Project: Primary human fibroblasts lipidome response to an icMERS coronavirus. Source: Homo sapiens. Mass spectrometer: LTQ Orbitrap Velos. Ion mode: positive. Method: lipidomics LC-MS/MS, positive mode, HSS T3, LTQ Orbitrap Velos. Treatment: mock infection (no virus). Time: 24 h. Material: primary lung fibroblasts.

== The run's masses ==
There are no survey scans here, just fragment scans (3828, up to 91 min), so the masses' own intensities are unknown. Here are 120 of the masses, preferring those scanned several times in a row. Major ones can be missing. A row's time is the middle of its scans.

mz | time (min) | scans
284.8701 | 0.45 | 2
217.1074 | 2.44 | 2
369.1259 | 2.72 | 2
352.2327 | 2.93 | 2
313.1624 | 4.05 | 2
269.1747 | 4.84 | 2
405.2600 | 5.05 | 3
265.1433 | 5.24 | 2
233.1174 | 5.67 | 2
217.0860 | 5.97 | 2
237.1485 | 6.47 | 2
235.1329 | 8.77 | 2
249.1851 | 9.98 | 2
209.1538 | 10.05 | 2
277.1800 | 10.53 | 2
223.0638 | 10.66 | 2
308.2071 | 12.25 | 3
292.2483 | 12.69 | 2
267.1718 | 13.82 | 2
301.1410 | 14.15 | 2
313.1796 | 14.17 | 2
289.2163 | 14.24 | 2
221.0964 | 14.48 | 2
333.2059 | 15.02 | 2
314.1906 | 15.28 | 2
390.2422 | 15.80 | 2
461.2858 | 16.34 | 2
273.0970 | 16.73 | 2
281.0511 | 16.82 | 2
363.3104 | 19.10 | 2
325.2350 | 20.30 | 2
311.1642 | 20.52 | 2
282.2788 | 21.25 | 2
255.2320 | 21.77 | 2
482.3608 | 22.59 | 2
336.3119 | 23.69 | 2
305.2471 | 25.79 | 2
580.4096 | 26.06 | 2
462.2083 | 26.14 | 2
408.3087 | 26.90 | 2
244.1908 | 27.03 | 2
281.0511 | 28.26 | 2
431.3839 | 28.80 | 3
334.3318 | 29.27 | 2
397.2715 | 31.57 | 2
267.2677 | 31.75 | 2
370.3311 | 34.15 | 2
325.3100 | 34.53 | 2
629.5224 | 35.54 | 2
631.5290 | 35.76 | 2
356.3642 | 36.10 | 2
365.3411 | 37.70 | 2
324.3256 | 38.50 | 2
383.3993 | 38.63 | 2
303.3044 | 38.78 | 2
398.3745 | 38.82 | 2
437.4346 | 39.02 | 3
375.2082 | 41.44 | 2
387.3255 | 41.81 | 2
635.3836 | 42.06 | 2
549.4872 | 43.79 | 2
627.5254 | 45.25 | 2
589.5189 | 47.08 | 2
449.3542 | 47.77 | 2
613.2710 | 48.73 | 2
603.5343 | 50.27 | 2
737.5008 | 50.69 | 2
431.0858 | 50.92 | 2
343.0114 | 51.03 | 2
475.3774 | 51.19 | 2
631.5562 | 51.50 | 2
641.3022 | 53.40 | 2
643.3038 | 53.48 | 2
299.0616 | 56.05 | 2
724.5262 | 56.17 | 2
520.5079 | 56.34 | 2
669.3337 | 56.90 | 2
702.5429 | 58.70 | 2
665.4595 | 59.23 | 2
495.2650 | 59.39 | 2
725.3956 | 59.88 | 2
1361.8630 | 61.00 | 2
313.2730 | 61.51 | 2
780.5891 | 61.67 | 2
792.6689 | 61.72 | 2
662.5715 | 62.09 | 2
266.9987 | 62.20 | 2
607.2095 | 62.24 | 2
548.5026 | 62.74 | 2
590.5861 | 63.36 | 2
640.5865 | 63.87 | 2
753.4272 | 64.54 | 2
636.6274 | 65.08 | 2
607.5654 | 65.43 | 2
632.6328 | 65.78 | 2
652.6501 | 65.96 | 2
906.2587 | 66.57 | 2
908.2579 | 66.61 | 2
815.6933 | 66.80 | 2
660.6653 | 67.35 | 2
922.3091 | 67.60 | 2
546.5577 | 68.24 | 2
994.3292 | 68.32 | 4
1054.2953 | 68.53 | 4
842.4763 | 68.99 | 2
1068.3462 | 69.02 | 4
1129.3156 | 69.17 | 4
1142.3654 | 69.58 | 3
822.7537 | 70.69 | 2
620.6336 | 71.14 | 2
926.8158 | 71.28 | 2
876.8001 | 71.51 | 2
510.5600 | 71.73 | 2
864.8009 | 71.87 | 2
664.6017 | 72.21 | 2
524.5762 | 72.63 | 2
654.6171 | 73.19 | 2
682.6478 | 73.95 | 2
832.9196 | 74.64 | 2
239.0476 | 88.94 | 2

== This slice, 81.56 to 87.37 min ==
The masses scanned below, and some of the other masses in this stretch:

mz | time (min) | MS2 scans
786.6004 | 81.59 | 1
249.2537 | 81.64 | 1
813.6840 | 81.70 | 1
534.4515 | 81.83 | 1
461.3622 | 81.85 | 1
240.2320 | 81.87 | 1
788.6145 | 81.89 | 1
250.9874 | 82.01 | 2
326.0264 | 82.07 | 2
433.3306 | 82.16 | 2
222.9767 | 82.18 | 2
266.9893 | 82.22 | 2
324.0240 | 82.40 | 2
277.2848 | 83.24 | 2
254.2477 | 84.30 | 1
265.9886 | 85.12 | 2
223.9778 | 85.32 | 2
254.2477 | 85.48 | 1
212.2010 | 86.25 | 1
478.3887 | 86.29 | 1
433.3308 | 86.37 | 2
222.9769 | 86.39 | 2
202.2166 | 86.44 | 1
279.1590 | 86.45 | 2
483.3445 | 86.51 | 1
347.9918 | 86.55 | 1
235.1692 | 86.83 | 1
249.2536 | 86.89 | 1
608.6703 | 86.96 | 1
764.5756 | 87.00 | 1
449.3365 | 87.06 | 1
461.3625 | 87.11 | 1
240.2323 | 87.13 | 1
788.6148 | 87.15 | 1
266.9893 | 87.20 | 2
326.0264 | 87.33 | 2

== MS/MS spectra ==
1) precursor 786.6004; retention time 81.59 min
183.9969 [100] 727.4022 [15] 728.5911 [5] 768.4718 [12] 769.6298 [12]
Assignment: Best ion formula, uncertain: C44H85NO8P+. Much of the strong signal is not assigned to this ion.

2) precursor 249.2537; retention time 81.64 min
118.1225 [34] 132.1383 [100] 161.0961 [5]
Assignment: Low-mass fragments fit 132.1383 C7H18NO+, 118.1225 C6H16NO+.

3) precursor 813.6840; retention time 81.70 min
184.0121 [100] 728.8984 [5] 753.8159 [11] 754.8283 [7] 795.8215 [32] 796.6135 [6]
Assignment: Best ion formula, uncertain: C47H94N2O6P+. A better scan would help confirm this.

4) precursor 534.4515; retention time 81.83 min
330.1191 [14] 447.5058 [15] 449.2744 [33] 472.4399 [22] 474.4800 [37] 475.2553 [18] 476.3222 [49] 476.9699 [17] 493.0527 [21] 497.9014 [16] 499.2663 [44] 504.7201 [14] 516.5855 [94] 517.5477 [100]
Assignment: Best ion formula, uncertain: C33H60NO4+. A better scan would help confirm this.

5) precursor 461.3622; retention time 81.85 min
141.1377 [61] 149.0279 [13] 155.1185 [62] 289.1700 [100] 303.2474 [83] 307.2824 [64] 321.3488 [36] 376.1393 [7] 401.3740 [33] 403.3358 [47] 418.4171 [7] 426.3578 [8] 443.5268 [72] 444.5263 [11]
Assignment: Best ion formula, uncertain: C29H49O4+. A better scan would help confirm this. Much of the strong signal is not assigned to this ion.

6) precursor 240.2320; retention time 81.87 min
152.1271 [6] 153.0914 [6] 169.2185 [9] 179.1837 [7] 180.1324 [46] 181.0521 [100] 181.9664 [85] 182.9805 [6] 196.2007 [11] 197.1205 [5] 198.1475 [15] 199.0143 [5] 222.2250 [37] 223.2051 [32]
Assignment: Best ion formula, uncertain: C15H30NO+. Much of the strong signal is not assigned to this ion.

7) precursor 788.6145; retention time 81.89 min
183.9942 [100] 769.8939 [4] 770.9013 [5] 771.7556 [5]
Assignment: Best ion formula, uncertain: C44H87NO8P+. A better scan would help confirm this.

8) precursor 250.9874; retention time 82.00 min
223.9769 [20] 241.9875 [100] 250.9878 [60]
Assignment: Likely inorganic or metal-containing ion. A better scan would help confirm this.

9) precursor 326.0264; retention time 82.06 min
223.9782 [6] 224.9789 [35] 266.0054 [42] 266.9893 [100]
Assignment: Candidate ion formulas, none certain: C12H12N3O4S2+ 0.81. The first would be C12H11N3O4S2 as [M+H]+. Assuming C12H12N3O4S2+: assigned product ions: 266.9893 C10H7N2O3S2+, 266.0054 C10H8N3O2S2+, 224.9789 C8H5N2O2S2+, 223.9782 C4H6N3O4S2+. Neutral losses: C2H4O2 to 266.0054.

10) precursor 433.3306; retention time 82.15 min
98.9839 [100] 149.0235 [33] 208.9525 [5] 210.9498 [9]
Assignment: Best ion formula, uncertain: C27H45O4+. Much of the strong signal is not assigned to this ion.

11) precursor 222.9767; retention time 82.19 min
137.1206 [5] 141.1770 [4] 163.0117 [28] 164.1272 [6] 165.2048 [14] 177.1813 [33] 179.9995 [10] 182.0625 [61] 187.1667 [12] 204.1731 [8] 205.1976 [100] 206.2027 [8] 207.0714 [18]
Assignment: Likely inorganic or metal-containing ion. A better scan would help confirm this.

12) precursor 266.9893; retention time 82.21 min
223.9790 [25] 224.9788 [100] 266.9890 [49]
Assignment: Likely inorganic or metal-containing ion.

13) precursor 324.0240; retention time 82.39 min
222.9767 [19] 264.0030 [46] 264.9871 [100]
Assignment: Candidate ion formulas, none certain: C8H16KNO8P+ 0.08. Neutral losses: C2H4O2 to 264.0030.

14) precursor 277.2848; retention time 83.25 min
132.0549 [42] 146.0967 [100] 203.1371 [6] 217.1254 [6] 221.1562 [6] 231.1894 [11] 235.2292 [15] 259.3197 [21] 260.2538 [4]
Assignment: Not annotated.

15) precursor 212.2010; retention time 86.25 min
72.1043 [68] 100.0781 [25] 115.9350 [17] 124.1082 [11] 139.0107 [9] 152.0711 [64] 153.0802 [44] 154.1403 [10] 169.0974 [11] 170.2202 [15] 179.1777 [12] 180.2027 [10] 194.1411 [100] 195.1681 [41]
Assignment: Best ion formula, uncertain: C13H26NO+. Much of the strong signal is not assigned to this ion.

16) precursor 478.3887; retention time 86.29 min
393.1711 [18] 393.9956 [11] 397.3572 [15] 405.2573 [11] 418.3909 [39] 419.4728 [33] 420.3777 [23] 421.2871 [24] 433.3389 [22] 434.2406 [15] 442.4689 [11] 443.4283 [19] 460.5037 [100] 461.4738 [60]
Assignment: Best ion formula, uncertain: C29H52NO4+. Much of the strong signal is not assigned to this ion.

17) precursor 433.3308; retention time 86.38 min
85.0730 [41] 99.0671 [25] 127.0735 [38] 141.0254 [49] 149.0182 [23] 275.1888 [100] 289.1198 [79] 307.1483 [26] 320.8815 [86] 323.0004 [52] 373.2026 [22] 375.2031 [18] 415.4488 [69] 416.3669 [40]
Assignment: Best ion formula, uncertain: C27H45O4+. A better scan would help confirm this. Much of the strong signal is not assigned to this ion.

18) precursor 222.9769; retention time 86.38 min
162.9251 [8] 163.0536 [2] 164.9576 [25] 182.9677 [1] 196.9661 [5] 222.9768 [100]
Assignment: Likely inorganic or metal-containing ion.

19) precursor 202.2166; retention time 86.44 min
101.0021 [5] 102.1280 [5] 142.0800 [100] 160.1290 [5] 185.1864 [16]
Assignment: Best ion formula, uncertain: C12H28NO+. A better scan would help confirm this. Much of the strong signal is not assigned to this ion.

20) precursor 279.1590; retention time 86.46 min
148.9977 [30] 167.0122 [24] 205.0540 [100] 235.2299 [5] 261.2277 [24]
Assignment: Composition C16H23O4+; not identified further. A better scan would help confirm this. Much of the strong signal is not assigned to this ion.

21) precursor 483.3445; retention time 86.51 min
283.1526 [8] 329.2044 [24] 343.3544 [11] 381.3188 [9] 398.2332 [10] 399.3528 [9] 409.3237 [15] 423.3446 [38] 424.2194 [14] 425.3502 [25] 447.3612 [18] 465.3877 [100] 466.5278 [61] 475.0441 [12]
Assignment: Best ion formula, uncertain: C29H48NaO4+. Another ion of the same compound would help confirm this.

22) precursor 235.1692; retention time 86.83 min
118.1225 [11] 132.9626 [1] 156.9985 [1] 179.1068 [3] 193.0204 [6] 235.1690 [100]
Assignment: Neutral losses: C4H8 to 179.1068.

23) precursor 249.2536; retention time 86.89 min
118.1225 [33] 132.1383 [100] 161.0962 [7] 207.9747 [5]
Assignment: Low-mass fragments fit 132.1383 C7H18NO+, 118.1225 C6H16NO+.

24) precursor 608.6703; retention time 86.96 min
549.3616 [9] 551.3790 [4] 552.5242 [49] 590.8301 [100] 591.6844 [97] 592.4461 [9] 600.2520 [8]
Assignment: Best ion formula, uncertain: C41H86NO+.

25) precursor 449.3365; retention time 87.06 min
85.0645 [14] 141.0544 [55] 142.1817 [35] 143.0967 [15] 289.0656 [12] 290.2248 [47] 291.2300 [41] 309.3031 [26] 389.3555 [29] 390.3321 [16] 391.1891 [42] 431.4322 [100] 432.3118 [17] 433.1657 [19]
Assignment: Best ion formula, uncertain: C26H45N2O4+.

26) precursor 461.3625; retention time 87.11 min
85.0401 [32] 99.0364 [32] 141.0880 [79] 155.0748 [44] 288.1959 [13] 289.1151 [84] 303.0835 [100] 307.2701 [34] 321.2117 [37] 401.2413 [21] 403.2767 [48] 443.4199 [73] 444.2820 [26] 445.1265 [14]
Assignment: Composition C29H49O4+; not identified further. A better scan would help confirm this. Much of the strong signal is not assigned to this ion.

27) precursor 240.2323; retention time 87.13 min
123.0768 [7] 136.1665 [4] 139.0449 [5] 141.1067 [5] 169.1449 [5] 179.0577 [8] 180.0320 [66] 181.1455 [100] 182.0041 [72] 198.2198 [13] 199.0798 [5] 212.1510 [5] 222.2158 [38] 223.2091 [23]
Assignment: Best ion formula, uncertain: C15H30NO+. Much of the strong signal is not assigned to this ion.

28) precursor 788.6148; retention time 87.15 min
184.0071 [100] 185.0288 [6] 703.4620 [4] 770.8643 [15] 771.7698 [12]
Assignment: Best ion formula, uncertain: C44H87NO8P+.

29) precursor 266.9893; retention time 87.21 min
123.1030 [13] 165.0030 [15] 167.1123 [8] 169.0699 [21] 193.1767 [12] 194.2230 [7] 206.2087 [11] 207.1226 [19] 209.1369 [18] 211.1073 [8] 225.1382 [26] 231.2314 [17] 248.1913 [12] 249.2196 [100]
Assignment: Likely inorganic or metal-containing ion. A better scan would help confirm this.

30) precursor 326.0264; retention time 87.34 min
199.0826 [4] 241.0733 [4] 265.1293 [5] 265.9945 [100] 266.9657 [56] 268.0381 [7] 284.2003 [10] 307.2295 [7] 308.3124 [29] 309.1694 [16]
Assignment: Candidate ion formulas, none certain: C12H12N3O4S2+ 0.39.

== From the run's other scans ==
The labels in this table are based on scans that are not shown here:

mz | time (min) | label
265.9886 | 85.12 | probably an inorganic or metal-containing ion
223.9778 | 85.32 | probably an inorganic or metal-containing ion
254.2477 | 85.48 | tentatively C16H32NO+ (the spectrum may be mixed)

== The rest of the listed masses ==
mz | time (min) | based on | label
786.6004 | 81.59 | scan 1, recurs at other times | tentatively C44H85NO8P+ (the spectrum may be mixed) (perhaps background, or a peak's tail)
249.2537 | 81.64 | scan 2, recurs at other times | unknown (perhaps background, or a peak's tail)
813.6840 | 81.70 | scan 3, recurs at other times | tentatively C47H94N2O6P+ (perhaps background, or a peak's tail)
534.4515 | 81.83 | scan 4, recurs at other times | tentatively C33H60NO4+ (perhaps background, or a peak's tail)
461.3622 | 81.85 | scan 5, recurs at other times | tentatively C29H49O4+ (the spectrum may be mixed) (perhaps background, or a peak's tail)
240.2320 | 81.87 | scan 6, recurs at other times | tentatively C15H30NO+ (the spectrum may be mixed) (perhaps background, or a peak's tail)
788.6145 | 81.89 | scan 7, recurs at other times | tentatively C44H87NO8P+ (perhaps background, or a peak's tail)
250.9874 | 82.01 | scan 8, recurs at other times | probably an inorganic or metal-containing ion (perhaps background, or a peak's tail)
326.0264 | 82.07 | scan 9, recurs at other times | unknown (perhaps background, or a peak's tail)
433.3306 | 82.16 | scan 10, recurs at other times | tentatively C27H45O4+ (the spectrum may be mixed) (perhaps background, or a peak's tail)
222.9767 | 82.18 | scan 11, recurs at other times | probably an inorganic or metal-containing ion (perhaps background, or a peak's tail)
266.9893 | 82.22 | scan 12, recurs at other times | probably an inorganic or metal-containing ion (perhaps background, or a peak's tail)
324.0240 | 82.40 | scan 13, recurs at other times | unknown (perhaps background, or a peak's tail)
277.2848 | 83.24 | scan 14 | unknown
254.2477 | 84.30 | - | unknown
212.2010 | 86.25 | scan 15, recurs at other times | tentatively C13H26NO+ (the spectrum may be mixed) (perhaps background, or a peak's tail)
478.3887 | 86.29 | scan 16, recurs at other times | tentatively C29H52NO4+ (the spectrum may be mixed) (perhaps background, or a peak's tail)
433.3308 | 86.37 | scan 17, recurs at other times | tentatively C27H45O4+ (the spectrum may be mixed) (perhaps background, or a peak's tail)
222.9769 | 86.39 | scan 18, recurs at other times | probably an inorganic or metal-containing ion (perhaps background, or a peak's tail)
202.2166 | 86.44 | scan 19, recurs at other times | tentatively C12H28NO+ (the spectrum may be mixed) (perhaps background, or a peak's tail)
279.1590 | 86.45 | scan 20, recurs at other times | probably C16H23O4+ (the spectrum may be mixed) (perhaps background, or a peak's tail)
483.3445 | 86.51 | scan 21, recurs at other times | tentatively C29H48NaO4+ (perhaps background, or a peak's tail)
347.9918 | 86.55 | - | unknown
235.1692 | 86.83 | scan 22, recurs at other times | unknown (perhaps background, or a peak's tail)
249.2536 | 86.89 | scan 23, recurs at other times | unknown (perhaps background, or a peak's tail)
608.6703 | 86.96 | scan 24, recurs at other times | tentatively C41H86NO+ (perhaps background, or a peak's tail)
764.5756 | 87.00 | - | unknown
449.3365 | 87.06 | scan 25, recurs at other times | tentatively C26H45N2O4+ (perhaps background, or a peak's tail)
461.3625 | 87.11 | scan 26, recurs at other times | probably C29H49O4+ (the spectrum may be mixed) (perhaps background, or a peak's tail)
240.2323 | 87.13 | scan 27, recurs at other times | tentatively C15H30NO+ (the spectrum may be mixed) (perhaps background, or a peak's tail)
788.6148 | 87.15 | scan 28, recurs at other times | tentatively C44H87NO8P+ (perhaps background, or a peak's tail)
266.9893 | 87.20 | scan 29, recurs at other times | probably an inorganic or metal-containing ion (perhaps background, or a peak's tail)
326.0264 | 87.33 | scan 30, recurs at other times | unknown (perhaps background, or a peak's tail)